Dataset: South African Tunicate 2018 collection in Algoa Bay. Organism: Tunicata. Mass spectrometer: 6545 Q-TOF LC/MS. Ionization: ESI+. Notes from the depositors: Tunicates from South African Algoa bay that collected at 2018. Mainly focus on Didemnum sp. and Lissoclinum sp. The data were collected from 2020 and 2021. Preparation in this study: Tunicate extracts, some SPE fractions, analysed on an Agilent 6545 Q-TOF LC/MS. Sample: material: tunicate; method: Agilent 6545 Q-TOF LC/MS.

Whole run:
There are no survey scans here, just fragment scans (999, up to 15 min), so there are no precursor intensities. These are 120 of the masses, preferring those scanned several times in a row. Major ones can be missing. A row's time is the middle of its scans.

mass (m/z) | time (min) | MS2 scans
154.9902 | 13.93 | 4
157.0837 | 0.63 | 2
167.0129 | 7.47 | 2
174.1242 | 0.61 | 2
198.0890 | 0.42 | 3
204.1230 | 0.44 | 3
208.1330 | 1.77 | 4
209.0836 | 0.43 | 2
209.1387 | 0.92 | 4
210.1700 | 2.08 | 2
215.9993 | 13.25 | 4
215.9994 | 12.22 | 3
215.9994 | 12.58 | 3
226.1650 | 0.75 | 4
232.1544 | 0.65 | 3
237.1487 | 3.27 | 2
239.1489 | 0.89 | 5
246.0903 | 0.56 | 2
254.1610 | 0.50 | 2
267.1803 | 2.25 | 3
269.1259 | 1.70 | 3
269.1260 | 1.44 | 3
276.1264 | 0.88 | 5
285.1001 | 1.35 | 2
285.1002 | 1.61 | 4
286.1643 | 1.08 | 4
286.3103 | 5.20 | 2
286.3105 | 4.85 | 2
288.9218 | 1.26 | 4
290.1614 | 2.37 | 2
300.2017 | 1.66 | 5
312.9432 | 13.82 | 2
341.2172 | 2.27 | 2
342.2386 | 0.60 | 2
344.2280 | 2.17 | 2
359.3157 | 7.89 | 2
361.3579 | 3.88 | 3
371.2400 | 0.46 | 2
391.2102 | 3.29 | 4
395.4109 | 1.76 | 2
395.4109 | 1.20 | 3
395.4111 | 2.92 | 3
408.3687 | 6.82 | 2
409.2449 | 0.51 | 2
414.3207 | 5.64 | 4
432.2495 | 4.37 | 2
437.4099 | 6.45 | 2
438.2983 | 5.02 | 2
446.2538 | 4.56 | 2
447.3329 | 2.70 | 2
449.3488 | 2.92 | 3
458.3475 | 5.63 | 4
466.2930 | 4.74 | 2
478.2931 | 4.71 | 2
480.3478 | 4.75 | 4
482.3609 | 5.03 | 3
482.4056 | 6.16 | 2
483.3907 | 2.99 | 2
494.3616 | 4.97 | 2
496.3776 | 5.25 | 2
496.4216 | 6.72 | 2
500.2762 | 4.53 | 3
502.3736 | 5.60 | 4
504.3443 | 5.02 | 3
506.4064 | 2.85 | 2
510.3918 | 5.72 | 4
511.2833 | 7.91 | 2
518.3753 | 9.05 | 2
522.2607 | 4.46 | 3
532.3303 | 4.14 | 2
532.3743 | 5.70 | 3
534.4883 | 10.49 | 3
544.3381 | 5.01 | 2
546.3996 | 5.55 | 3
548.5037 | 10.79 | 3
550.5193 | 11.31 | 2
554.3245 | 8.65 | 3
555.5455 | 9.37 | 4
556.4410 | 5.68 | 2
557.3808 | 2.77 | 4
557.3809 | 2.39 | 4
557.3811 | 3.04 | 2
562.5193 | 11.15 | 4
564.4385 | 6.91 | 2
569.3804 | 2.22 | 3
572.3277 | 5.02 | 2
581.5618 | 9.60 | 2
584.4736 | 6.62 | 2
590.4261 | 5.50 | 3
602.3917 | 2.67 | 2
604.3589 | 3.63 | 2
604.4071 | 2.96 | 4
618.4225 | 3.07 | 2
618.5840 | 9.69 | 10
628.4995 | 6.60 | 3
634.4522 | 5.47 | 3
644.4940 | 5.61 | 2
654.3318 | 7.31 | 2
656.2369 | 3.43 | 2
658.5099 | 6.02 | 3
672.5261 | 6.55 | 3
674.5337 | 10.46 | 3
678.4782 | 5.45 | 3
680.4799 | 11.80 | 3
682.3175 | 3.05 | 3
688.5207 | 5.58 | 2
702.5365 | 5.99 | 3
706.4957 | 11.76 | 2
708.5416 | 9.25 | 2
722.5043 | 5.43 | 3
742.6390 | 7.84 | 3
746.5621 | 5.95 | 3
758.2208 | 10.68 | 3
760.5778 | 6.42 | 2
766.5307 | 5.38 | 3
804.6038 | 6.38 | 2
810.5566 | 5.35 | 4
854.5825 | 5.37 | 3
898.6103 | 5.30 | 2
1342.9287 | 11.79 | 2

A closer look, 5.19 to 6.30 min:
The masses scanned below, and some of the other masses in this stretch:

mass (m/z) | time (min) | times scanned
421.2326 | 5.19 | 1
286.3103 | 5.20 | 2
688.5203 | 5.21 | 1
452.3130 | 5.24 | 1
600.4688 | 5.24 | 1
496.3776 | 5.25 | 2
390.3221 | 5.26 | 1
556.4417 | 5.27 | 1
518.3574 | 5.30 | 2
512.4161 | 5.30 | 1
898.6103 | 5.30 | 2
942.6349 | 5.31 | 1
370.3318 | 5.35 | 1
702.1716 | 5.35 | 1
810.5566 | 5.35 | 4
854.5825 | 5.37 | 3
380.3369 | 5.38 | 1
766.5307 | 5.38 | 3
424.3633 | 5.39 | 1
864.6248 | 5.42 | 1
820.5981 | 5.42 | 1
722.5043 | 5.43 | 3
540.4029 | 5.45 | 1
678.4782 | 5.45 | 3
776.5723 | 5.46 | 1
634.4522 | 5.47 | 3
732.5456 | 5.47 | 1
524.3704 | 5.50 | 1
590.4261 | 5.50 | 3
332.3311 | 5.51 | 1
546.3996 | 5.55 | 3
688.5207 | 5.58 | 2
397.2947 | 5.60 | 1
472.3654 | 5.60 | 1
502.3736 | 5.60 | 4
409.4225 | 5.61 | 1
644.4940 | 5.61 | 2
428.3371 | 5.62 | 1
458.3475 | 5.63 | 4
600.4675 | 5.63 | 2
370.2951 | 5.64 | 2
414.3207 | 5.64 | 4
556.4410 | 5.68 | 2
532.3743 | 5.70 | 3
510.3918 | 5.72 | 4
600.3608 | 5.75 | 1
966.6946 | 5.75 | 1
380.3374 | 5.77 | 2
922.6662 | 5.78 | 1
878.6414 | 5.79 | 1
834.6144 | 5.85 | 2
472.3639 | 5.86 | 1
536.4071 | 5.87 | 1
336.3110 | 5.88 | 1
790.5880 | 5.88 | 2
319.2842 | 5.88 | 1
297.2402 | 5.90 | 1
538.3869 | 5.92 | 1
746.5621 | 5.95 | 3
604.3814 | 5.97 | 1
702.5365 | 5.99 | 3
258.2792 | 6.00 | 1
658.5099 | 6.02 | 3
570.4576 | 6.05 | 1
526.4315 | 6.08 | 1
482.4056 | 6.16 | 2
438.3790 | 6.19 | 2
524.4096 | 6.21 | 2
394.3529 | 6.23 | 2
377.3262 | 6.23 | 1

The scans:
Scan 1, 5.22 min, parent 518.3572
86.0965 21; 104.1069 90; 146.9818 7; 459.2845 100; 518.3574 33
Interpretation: Probably LPC O-17:0, C25H54NO6P, as [M+Na]+.
Annotated peaks:
- 86.0965: C5H12N+
- 104.1069: C5H14NO+
- 146.9818: C2H5NaO4P+
- 459.2845: C22H45NaO6P+
- 518.3574: precursor

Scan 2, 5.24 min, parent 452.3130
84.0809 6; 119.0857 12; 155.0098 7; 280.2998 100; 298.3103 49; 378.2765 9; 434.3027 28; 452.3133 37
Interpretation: Probably LPE O-17:1, C22H46NO6P, as [M+H]+. This scan alone may not settle the call.
Annotated peaks:
- 84.0809: C5H10N+
- 119.0857: C9H11+
- 155.0098: C3H8O5P+
- 280.2998: C19H38N+
- 298.3103: C19H40NO+
- 378.2765: C19H41NO4P+
- 434.3027: C22H45NO5P+
- 452.3133: precursor

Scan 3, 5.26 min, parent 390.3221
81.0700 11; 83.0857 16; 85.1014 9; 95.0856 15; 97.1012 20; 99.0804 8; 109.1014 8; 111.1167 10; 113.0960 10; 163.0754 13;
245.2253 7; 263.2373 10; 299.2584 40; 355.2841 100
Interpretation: Probably MG 18:1;O, C21H40O5, as [M+NH4]+.
Annotated peaks:
- 81.0700: C6H9+
- 83.0857: C6H11+
- 85.1014: C6H13+
- 95.0856: C7H11+
- 97.1012: C7H13+
- 99.0804: C6H11O+
- 109.1014: C8H13+
- 111.1167: C8H15+
- 113.0960: C7H13O+
- 163.0754: C10H11O2+
- 245.2253: C18H29+
- 263.2373: C18H31O+
- 299.2584: C18H35O3+
- 355.2841: C21H39O4+

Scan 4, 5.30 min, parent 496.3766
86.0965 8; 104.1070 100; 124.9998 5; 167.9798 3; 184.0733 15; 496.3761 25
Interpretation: Probably LPC O-17:0, C25H54NO6P, as [M+H]+.
Annotated peaks:
- 86.0965: C5H12N+
- 104.1070: C5H14NO+
- 124.9998: C2H6O4P+
- 184.0733: C5H15NO4P+
- 496.3761: precursor

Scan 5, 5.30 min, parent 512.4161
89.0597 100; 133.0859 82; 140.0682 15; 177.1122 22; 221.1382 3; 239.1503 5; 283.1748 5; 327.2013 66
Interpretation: Ion C26H58NO8+, likely [M+NH4]+ of C26H54O8; structure open. Class: Organooxygen compounds.
Annotated peaks:
- 89.0597: C4H9O2+
- 133.0859: C6H13O3+
- 177.1122: C8H17O4+
- 283.1748: C12H27O7+
- 327.2013: C14H31O8+

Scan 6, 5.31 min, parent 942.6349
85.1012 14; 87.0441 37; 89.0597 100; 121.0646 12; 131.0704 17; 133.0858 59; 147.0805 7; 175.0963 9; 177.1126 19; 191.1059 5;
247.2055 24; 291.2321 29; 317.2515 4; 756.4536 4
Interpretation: [M+NH4]+ of C47H88O17; a weak lead is CCCCCCCCCc1ccc(OCCOCCOCCOCCOCCOCCOCCOCCOCCOCCOCCOCCOCCOCCOCCOCCO)cc1 or something close to it.
Candidates for C47H88O17 [M+NH4]+, with the chance of each:
- CCCCCCCCCc1ccc(OCCOCCOCCOCCOCCOCCOCCOCCOCCOCCOCCOCCOCCOCCOCCOCCO)cc1 (0.37)
- CCCCCCC(C)(C)c1ccc(OCCOCCOCCOCCOCCOCCOCCOCCOCCOCCOCCOCCOCCOCCOCCOCCO)cc1 (0.07)
- CCCCCC(C)(CC)c1ccc(OCCOCCOCCOCCOCCOCCOCCOCCOCCOCCOCCOCCOCCOCCOCCOCCO)cc1 (0.06)
- CCCC(C)(CC(C)C)c1ccc(OCCOCCOCCOCCOCCOCCOCCOCCOCCOCCOCCOCCOCCOCCOCCOCCO)cc1 (0.06)
- not listed (0.44)
Annotated peaks:
- 85.1012: C6H13+
- 87.0441: C4H7O2+
- 89.0597: C4H9O2+
- 121.0646: C8H9O+
- 131.0704: C6H11O3+
- 133.0858: C6H13O3+
- 147.0805: C10H11O+
- 175.0963: C8H15O4+
- 177.1126: C8H17O4+
- 191.1059: C12H15O2+
- 247.2055: C17H27O+
- 291.2321: C19H31O2+

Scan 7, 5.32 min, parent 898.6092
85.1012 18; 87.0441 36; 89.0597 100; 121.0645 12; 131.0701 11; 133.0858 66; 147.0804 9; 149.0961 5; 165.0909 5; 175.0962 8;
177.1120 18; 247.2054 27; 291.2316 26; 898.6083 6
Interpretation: [M+NH4]+ of C45H84O16; a weak lead is CCCCCCCCCc1ccc(OCCOCCOCCOCCOCCOCCOCCOCCOCCOCCOCCOCCOCCOCCOCCO)cc1 or something close to it.
Candidates for C45H84O16 [M+NH4]+, with the chance of each:
- CCCCCCCCCc1ccc(OCCOCCOCCOCCOCCOCCOCCOCCOCCOCCOCCOCCOCCOCCOCCO)cc1 (0.39)
- CCC(C)CCC(CC)c1ccc(OCCOCCOCCOCCOCCOCCOCCOCCOCCOCCOCCOCCOCCOCCOCCO)cc1 (0.04)
- not listed (0.57)
Annotated peaks:
- 85.1012: C6H13+
- 87.0441: C4H7O2+
- 89.0597: C4H9O2+
- 121.0645: C8H9O+
- 131.0701: C6H11O3+
- 133.0858: C6H13O3+
- 147.0804: C10H11O+
- 149.0961: C10H13O+
- 165.0909: C10H13O2+
- 175.0962: C8H15O4+
- 177.1120: C8H17O4+
- 247.2054: C17H27O+
- 291.2316: C19H31O2+
- 898.6083: precursor

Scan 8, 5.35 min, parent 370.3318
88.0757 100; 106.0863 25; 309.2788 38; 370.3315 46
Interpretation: Tentatively the lipid FA 18:1 amide of diethanolamine (C22H43NO3, [M+H]+).
Annotated peaks:
- 88.0757: C4H10NO+
- 106.0863: C4H12NO2+
- 309.2788: C20H37O2+
- 370.3315: precursor

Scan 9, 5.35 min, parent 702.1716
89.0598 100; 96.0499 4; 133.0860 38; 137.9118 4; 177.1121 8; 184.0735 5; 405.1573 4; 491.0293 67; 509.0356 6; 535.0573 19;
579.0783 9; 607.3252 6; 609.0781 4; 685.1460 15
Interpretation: Precursor loses NH3 to 685.1460. Small ions: 133.0860 C6H13O3+, 89.0598 C4H9O2+.

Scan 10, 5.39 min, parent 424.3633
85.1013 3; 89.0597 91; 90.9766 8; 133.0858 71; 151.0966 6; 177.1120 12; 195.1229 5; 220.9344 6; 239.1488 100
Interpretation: [M+NH4]+ of C22H46O6; probably Laureth-5, CCCCCCCCCCCCOCCOCCOCCOCCOCCO or a near isomer. Class: Organooxygen compounds.
Candidates for C22H46O6 [M+NH4]+, with the chance of each:
- Laureth-5, CCCCCCCCCCCCOCCOCCOCCOCCOCCO (0.49)
- CCCCCCCCCCC(C)OCCOCCOCCOCCOCCO (0.17)
- CCCCCCCCCC(CC)OCCOCCOCCOCCOCCO (0.09)
- CCCCCCCC(CCCC)OCCOCCOCCOCCOCCO (0.04)
- not listed (0.21)
Annotated peaks:
- 151.0966: C6H15O4+
- 195.1229: C8H19O5+
- 239.1488: C10H23O6+

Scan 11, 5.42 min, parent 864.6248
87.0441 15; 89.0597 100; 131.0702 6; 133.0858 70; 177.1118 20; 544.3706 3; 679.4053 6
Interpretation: [M+NH4]+ of C42H86O16; a weak lead is CCCCCCCCCCCCOCCOCCOCCOCCOCCOCCOCCOCCOCCOCCOCCOCCOCCOCCOCCO or something close to it.
Annotated peaks:
- 87.0441: C4H7O2+
- 89.0597: C4H9O2+
- 131.0702: C6H11O3+
- 133.0858: C6H13O3+
- 177.1118: C8H17O4+

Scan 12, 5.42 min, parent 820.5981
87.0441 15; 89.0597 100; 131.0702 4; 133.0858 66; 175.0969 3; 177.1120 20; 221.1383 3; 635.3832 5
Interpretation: Ion C40H86NO15+, likely [M+NH4]+ of C40H82O15; structure open. Class: Organooxygen compounds. This scan alone may not settle the call.
Candidates for C40H82O15 [M+NH4]+, with the chance of each:
- CCCCCCCCCCCCOCCOCCOCCOCCOCCOCCOCCOCCOCCOCCOCCOCCOCCOCCO (0.44)
- not listed (0.56)
Annotated peaks:
- 87.0441: C4H7O2+
- 89.0597: C4H9O2+
- 131.0702: C6H11O3+
- 133.0858: C6H13O3+
- 177.1120: C8H17O4+
- 635.3832: C28H59O15+

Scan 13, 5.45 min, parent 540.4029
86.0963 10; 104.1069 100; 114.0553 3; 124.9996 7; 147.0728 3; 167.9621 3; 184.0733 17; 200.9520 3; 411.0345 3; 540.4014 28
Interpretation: Ion C27H59NO7P+, likely [M+H]+ of C27H58NO7P; structure open. Class: Glycerophospholipids.
Candidates for C27H58NO7P [M+H]+, with the chance of each:
- CCCCCCCCCCCCCCCCC(COCC(O)COP(=O)([O-])OCC[N+](C)(C)C)OC (in silico) (0.12)
- CCCCCCCCCCCCCCCCCC(O)COCC(O)COP(=O)([O-])OCC[N+](C)(C)C (in silico) (0.04)
- not listed (0.84)
Annotated peaks:
- 86.0963: C5H12N+
- 104.1069: C5H14NO+
- 124.9996: C2H6O4P+
- 184.0733: C5H15NO4P+
- 540.4014: precursor

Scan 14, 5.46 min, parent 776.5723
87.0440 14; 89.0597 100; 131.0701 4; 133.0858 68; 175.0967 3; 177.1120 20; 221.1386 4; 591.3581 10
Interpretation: Ion formula probably C38H82NO14+. Class: Organooxygen compounds.
Candidates for C38H78O14 [M+NH4]+, with the chance of each:
- CCCCCCCCCCCCOCCOCCOCCOCCOCCOCCOCCOCCOCCOCCOCCOCCOCCO (0.42)
- not listed (0.58)
Annotated peaks:
- 87.0440: C4H7O2+
- 89.0597: C4H9O2+
- 131.0701: C6H11O3+
- 133.0858: C6H13O3+
- 177.1120: C8H17O4+
- 221.1386: C10H21O5+
- 591.3581: C26H55O14+

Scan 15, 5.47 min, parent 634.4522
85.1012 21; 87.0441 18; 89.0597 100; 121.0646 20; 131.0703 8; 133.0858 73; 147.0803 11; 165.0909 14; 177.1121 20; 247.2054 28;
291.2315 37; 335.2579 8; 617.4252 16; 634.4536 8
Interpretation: Level 2: Nonoxynol-9 | C33H60O10 | [M+NH4]+ | CCCCCCCCCc1ccc(OCCOCCOCCOCCOCCOCCOCCOCCOCCO)cc1 Regioisomers cannot be ruled out by MS2. Compound class: Benzenoids > Phenol ethers.
Annotated peaks:
- 85.1012: C6H13+
- 87.0441: C4H7O2+
- 89.0597: C4H9O2+
- 121.0646: C8H9O+
- 131.0703: C6H11O3+
- 133.0858: C6H13O3+
- 147.0803: C10H11O+
- 165.0909: C10H13O2+
- 177.1121: C8H17O4+
- 247.2054: C17H27O+
- 291.2315: C19H31O2+
- 335.2579: C21H35O3+
- 617.4252: C33H61O10+
- 634.4536: precursor

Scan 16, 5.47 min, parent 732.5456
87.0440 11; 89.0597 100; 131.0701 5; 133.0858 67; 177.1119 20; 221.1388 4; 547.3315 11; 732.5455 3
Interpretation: [M+NH4]+ of C36H74O13; a weak lead is CCCCCCCCCCCCOCCOCCOCCOCCOCCOCCOCCOCCOCCOCCOCCOCCO or something close to it. Class: Organooxygen compounds.
Annotated peaks:
- 87.0440: C4H7O2+
- 89.0597: C4H9O2+
- 131.0701: C6H11O3+
- 133.0858: C6H13O3+
- 177.1119: C8H17O4+
- 547.3315: C24H51O13+
- 732.5455: precursor

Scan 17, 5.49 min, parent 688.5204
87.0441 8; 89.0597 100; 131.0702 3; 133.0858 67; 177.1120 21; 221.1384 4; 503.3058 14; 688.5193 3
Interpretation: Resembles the [M+NH4]+ spectrum of Polidocanol (CCCCCCCCCCCCOCCOCCOCCOCCOCCOCCOCCOCCOCCO, m/z 600.4681); the precursor differs by +C4H8O2. Ion C34H74NO12+, neutral C34H70O12. Treat the relationship as a lead only.
Annotated peaks:
- 87.0441: C4H7O2+
- 89.0597: C4H9O2+
- 131.0702: C6H11O3+
- 133.0858: C6H13O3+
- 177.1120: C8H17O4+
- 221.1384: C10H21O5+
- 503.3058: C22H47O12+
- 688.5193: precursor

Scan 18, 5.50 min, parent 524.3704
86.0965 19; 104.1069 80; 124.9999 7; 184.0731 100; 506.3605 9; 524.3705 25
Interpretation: lysophosphatidylcholine; LPC 18:0; C26H54NO7P; [M+H]+.
Annotated peaks:
- 86.0965: C5H12N+
- 104.1069: C5H14NO+
- 124.9999: C2H6O4P+
- 184.0731: C5H15NO4P+
- 506.3605: C26H53NO6P+
- 524.3705: precursor

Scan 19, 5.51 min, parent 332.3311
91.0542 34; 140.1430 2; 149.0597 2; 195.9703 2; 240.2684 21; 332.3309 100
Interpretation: Composition C23H42N+; not identified further. Class: Benzene and substituted derivatives.
Annotated peaks:
- 91.0542: C7H7+
- 140.1430: C9H18N+
- 240.2684: C16H34N+
- 332.3309: precursor

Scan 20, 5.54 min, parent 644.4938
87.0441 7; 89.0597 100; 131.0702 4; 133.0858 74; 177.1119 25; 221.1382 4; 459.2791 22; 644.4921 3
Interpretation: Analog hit: Polidocanol | CCCCCCCCCCCCOCCOCCOCCOCCOCCOCCOCCOCCOCCO | [M+NH4]+ | delta +44.0262 | +C2H4O. Likely C32H66O11, observed as [M+NH4]+. The link is tentative.
Annotated peaks:
- 87.0441: C4H7O2+
- 89.0597: C4H9O2+
- 131.0702: C6H11O3+
- 133.0858: C6H13O3+
- 177.1119: C8H17O4+
- 221.1382: C10H21O5+
- 459.2791: C20H43O11+
- 644.4921: precursor

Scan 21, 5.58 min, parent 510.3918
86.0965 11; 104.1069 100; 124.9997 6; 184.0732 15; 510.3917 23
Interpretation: Probably LPC O-18:0, C26H56NO6P, as [M+H]+.
Annotated peaks:
- 86.0965: C5H12N+
- 104.1069: C5H14NO+
- 124.9997: C2H6O4P+
- 184.0732: C5H15NO4P+
- 510.3917: precursor

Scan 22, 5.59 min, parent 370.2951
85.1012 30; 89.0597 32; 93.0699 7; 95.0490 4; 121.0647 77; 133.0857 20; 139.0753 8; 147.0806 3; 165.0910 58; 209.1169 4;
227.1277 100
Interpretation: Ion C21H40NO4+, likely [M+NH4]+ of C21H36O4; structure open. Class: Phenol ethers.
Candidates for C21H36O4 [M+NH4]+, with the chance of each:
- CCCCCCC(C)(C)c1ccc(OCCOCCOCCO)cc1 (0.29)
- not listed (0.71)
Annotated peaks:
- 85.1012: C6H13+
- 93.0699: C7H9+
- 121.0647: C8H9O+
- 139.0753: C8H11O2+
- 165.0910: C10H13O2+
- 227.1277: C12H19O4+

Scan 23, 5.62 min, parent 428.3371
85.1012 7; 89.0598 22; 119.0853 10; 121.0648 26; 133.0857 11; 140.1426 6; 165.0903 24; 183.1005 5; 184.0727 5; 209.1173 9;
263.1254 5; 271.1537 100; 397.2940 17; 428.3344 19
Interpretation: Ion C24H46NO5+, likely [M+NH4]+ of C24H42O5; structure open.
Annotated peaks:
- 85.1012: C6H13+
- 119.0853: C9H11+
- 121.0648: C8H9O+
- 165.0903: C10H13O2+
- 209.1173: C12H17O3+
- 271.1537: C14H23O5+
- 397.2940: C23H41O5+
- 428.3344: precursor

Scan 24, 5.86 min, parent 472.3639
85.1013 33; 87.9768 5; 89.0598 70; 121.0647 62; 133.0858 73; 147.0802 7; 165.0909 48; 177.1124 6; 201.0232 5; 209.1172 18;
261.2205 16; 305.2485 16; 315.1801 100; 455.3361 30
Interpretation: Ion C26H50NO6+, likely [M+NH4]+ of C26H46O6; structure open. Class: Benzene and substituted derivatives.
Candidates for C26H46O6 [M+NH4]+, with the chance of each:
- CCCCCCCC(C)(C)c1ccc(OCCOCCOCCOCCOCCO)cc1 (in silico) (0.07)
- CCCCCCCCCCc1ccc(OCCOCCOCCOCCOCCO)cc1 (in silico) (0.06)
- not listed (0.87)
Annotated peaks:
- 85.1013: C6H13+
- 121.0647: C8H9O+
- 147.0802: C10H11O+
- 165.0909: C10H13O2+
- 209.1172: C12H17O3+
- 315.1801: C16H27O6+
- 455.3361: C26H47O6+

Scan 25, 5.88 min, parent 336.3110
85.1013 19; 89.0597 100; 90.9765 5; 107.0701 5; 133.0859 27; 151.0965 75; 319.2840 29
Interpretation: [M+NH4]+ of C18H38O4; probably Triethylene Glycol Monododecyl Ether, CCCCCCCCCCCCOCCOCCOCCO or a near isomer. Class: Organooxygen compounds.
Annotated peaks:
- 85.1013: C6H13+
- 107.0701: C4H11O3+
- 151.0965: C6H15O4+
- 319.2840: C18H39O4+

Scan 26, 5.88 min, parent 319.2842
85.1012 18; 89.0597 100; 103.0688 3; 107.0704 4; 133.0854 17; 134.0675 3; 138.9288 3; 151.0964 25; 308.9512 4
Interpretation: Elutes with scan 25, and the two masses fit one molecule, C18H38O4, as [M+NH4]+ there and [M+H]+ here. [M+H]+ of C18H38O4. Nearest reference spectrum Triethylene Glycol Monododecyl Ether, CCCCCCCCCCCCOCCOCCOCCO; the fit is partial, so an isomer is as likely. Chain, branch and double-bond positions are not determined.
Annotated peaks:
- 85.1012: C6H13+
- 107.0704: C4H11O3+
- 151.0964: C6H15O4+

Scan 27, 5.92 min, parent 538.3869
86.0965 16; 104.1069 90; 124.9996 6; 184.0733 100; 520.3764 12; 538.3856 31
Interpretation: Level 3: LPC 19:0 | C27H56NO7P | [M+H]+.
Annotated peaks:
- 86.0965: C5H12N+
- 104.1069: C5H14NO+
- 124.9996: C2H6O4P+
- 184.0733: C5H15NO4P+
- 520.3764: C27H55NO6P+
- 538.3856: precursor

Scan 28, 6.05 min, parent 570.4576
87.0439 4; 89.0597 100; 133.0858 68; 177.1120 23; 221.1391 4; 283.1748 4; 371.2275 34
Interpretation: Ion C29H64NO9+, likely [M+NH4]+ of C29H60O9; structure open. Class: Organooxygen compounds.
Candidates for C29H60O9 [M+NH4]+, with the chance of each:
- CCCCCCCCCCCC(C)OCCOCCOCCOCCOCCOCCOCCOCCO (0.26)
- CCCCCCCCCCCCCOCCOCCOCCOCCOCCOCCOCCOCCO (0.14)
- CCCCCCCCCCC(CC)OCCOCCOCCOCCOCCOCCOCCOCCO (in silico) (0.04)
- CCCCCCC(CCCCCC)OCCOCCOCCOCCOCCOCCOCCOCCO (in silico) (0.03)
- not listed (0.53)
Annotated peaks:
- 87.0439: C4H7O2+
- 89.0597: C4H9O2+
- 133.0858: C6H13O3+
- 177.1120: C8H17O4+
- 283.1748: C12H27O7+
- 371.2275: C16H35O9+

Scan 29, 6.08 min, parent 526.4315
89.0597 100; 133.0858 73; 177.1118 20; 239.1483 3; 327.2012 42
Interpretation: Ion C27H60NO8+, likely [M+NH4]+ of C27H56O8; structure open. Class: Organooxygen compounds.
Candidates for C27H56O8 [M+NH4]+, with the chance of each:
- CCCCCCCCCCCCCOCCOCCOCCOCCOCCOCCOCCO (0.19)
- CCCCCCCCCCCC(C)OCCOCCOCCOCCOCCOCCOCCO (in silico) (0.10)
- not listed (0.71)
Annotated peaks:
- 327.2012: C14H31O8+

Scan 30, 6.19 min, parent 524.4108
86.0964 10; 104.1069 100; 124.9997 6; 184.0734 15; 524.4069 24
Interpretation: Composition C27H59NO6P+; not identified further. Class: Glycerophospholipids.
Annotated peaks:
- 86.0964: C5H12N+
- 104.1069: C5H14NO+
- 124.9997: C2H6O4P+
- 184.0734: C5H15NO4P+
- 524.4069: precursor

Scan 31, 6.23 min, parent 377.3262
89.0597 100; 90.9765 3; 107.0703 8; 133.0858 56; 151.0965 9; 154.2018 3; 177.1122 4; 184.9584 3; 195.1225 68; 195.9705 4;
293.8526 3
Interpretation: Ion C21H45O5+, likely [M+H]+ of C21H44O5; structure open. Class: Organooxygen compounds.
Candidates for C21H44O5 [M+H]+, with the chance of each:
- 2-[2-[2-(2-tridecoxyethoxy)ethoxy]ethoxy]ethanol, CCCCCCCCCCCCCOCCOCCOCCOCCO (0.46)
- 2-[2-[2-[2-(11-methyldodecoxy)ethoxy]ethoxy]ethoxy]ethanol, CC(C)CCCCCCCCCCOCCOCCOCCOCCO (0.03)
- not listed (0.51)
Annotated peaks:
- 107.0703: C4H11O3+
- 151.0965: C6H15O4+
- 195.1225: C8H19O5+

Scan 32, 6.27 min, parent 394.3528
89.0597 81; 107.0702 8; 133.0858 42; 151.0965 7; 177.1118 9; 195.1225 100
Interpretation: Comes out with scan 31, and the two masses fit one molecule, C21H44O5, as [M+H]+ there and [M+NH4]+ here. That would make the ion C21H48NO5+.
Candidates for C21H44O5 [M+NH4]+, with the chance of each:
- 2-[2-[2-(2-tridecoxyethoxy)ethoxy]ethoxy]ethanol, CCCCCCCCCCCCCOCCOCCOCCOCCO (0.13)
- 2-[2-[2-(2-tridecan-7-yloxyethoxy)ethoxy]ethoxy]ethanol, CCCCCCC(CCCCCC)OCCOCCOCCOCCO (0.06)
- CCCCCCCCCCCC(C)OCCOCCOCCOCCO (in silico) (0.04)
- not listed (0.77)
Annotated peaks:
- 107.0702: C4H11O3+
- 151.0965: C6H15O4+
- 195.1225: C8H19O5+

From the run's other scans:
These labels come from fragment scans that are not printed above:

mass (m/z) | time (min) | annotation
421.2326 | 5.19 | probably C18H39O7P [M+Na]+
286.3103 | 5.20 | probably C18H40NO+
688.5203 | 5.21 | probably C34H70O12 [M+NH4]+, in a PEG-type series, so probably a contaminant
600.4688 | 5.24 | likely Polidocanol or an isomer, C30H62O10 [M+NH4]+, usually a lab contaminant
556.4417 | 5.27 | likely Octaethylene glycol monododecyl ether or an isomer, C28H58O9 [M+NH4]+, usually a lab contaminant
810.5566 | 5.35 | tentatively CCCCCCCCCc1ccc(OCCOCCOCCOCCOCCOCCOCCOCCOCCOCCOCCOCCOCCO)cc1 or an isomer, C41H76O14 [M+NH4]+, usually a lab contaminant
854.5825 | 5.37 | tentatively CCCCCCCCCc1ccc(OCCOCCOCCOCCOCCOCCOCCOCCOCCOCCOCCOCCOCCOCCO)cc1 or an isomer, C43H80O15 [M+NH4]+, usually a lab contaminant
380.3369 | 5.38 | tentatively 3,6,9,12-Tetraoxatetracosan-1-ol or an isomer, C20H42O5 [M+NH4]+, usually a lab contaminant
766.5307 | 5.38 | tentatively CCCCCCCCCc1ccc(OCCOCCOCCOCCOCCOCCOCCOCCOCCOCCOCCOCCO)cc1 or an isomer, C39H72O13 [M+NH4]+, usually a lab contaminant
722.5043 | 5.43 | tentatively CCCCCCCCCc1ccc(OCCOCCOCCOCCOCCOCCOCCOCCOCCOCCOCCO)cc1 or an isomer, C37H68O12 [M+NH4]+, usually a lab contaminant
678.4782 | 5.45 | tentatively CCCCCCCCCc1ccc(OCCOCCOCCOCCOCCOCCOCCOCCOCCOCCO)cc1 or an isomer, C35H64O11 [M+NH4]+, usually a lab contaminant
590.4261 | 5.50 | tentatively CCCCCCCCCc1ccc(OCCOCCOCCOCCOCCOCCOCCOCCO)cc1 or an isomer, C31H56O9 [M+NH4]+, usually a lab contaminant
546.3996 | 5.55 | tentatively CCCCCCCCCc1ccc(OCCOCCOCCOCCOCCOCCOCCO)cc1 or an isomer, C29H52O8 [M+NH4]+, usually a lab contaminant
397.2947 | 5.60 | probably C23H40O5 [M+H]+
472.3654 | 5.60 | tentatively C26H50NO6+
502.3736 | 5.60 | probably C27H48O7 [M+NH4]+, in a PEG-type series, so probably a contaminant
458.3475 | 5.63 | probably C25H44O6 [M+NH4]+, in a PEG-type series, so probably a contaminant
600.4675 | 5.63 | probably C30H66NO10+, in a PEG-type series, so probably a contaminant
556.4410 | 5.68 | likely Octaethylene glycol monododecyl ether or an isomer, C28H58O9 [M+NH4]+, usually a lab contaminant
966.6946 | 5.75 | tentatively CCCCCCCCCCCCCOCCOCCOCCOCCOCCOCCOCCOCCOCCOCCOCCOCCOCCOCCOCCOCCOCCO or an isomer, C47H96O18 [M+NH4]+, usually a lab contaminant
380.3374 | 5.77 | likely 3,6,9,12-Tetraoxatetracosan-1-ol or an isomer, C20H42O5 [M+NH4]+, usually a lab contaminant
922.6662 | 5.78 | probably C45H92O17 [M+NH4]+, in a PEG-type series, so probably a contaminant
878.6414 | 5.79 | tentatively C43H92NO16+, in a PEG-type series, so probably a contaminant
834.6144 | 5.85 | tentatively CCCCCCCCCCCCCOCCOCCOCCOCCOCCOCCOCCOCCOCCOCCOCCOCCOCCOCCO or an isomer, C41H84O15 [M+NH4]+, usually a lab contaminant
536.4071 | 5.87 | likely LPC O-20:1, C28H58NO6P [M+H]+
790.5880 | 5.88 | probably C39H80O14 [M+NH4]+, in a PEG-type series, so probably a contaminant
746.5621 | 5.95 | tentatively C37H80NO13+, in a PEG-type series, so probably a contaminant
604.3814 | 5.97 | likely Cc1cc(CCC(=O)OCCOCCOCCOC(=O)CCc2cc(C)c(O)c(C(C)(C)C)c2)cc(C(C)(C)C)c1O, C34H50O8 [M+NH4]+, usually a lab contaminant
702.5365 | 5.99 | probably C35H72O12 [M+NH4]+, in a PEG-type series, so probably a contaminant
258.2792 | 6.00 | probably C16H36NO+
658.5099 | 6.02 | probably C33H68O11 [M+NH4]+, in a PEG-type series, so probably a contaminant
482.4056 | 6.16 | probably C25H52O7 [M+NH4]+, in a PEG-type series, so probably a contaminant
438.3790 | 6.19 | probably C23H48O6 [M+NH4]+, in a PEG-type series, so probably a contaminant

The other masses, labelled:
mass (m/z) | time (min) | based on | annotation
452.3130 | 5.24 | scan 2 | likely LPE O-17:1, C22H46NO6P [M+H]+
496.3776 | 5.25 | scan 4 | likely LPC O-17:0, C25H54NO6P [M+H]+
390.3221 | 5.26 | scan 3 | likely MG 18:1;O, C21H40O5 [M+NH4]+
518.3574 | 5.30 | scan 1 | likely LPC O-17:0, C25H54NO6P [M+Na]+
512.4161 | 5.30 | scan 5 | probably C26H54O8 [M+NH4]+, in a PEG-type series, so probably a contaminant
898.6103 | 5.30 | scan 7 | tentatively CCCCCCCCCc1ccc(OCCOCCOCCOCCOCCOCCOCCOCCOCCOCCOCCOCCOCCOCCOCCO)cc1 or an isomer, C45H84O16 [M+NH4]+, usually a lab contaminant
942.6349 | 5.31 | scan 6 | tentatively CCCCCCCCCc1ccc(OCCOCCOCCOCCOCCOCCOCCOCCOCCOCCOCCOCCOCCOCCOCCOCCO)cc1 or an isomer, C47H88O17 [M+NH4]+, usually a lab contaminant
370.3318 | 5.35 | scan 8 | tentatively FA 18:1 amide of diethanolamine, C22H43NO3 [M+H]+, usually a lab contaminant
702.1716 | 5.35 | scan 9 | unassigned
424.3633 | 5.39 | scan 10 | likely Laureth-5 or an isomer, C22H46O6 [M+NH4]+, usually a lab contaminant
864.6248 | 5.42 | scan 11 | tentatively CCCCCCCCCCCCOCCOCCOCCOCCOCCOCCOCCOCCOCCOCCOCCOCCOCCOCCOCCO or an isomer, C42H86O16 [M+NH4]+, usually a lab contaminant
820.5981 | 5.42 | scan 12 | probably C40H82O15 [M+NH4]+, in a PEG-type series, so probably a contaminant
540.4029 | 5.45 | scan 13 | probably C27H58NO7P [M+H]+
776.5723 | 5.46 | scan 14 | tentatively C38H82NO14+, in a PEG-type series, so probably a contaminant
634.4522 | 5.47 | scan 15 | putatively Nonoxynol-9, C33H60O10 [M+NH4]+, usually a lab contaminant
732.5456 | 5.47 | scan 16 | tentatively CCCCCCCCCCCCOCCOCCOCCOCCOCCOCCOCCOCCOCCOCCOCCOCCO or an isomer, C36H74O13 [M+NH4]+, usually a lab contaminant
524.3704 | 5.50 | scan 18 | LPC 18:0, C26H54NO7P [M+H]+
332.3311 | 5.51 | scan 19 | C23H42N+
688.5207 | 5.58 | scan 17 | probably C34H70O12 [M+NH4]+, in a PEG-type series, so probably a contaminant
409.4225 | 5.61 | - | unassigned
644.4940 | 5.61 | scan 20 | probably C32H66O11 [M+NH4]+, in a PEG-type series, so probably a contaminant
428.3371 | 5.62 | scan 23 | probably C24H42O5 [M+NH4]+
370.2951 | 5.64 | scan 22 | probably C21H36O4 [M+NH4]+, in a PEG-type series, so probably a contaminant
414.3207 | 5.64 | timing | probably [M+NH4]+ of the molecule that gives 397.2947 (C23H40O5)
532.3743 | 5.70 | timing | probably [M+Na]+ of the molecule that gives 510.3918 (likely LPC O-18:0)
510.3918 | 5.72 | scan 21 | likely LPC O-18:0, C26H56NO6P [M+H]+
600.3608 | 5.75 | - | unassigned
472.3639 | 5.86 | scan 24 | probably C26H46O6 [M+NH4]+
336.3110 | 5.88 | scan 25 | likely Triethylene Glycol Monododecyl Ether or an isomer, C18H38O4 [M+NH4]+, usually a lab contaminant
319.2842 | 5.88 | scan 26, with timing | probably [M+H]+ of the molecule that gives 336.3110 (likely Triethylene Glycol Monododecyl Ether or an isomer), usually a lab contaminant
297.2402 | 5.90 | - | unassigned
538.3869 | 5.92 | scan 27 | LPC 19:0, C27H56NO7P [M+H]+
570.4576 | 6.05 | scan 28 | probably C29H60O9 [M+NH4]+, in a PEG-type series, so probably a contaminant
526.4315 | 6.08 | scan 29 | probably C27H56O8 [M+NH4]+, in a PEG-type series, so probably a contaminant
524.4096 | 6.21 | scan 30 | C27H59NO6P+
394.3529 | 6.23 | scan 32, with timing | probably [M+NH4]+ of the molecule that gives 377.3262 (C21H44O5)
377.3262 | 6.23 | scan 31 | probably C21H44O5 [M+H]+

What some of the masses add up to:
- At 5.60 min, 2 masses probably come from one molecule, C23H40O5: 397.2947 [M+H]+ and 414.3207 [M+NH4]+.
- At 5.72 min, 2 masses probably come from one molecule, likely LPC O-18:0 (C26H56NO6P): 510.3918 [M+H]+ and 532.3743 [M+Na]+.
- At 5.88 min, 2 masses probably come from one molecule, likely Triethylene Glycol Monododecyl Ether or an isomer (C18H38O4), usually a lab contaminant: 336.3110 [M+NH4]+ and 319.2842 [M+H]+.
- At 6.23 min, 2 masses probably come from one molecule, C21H44O5: 377.3262 [M+H]+ and 394.3529 [M+NH4]+.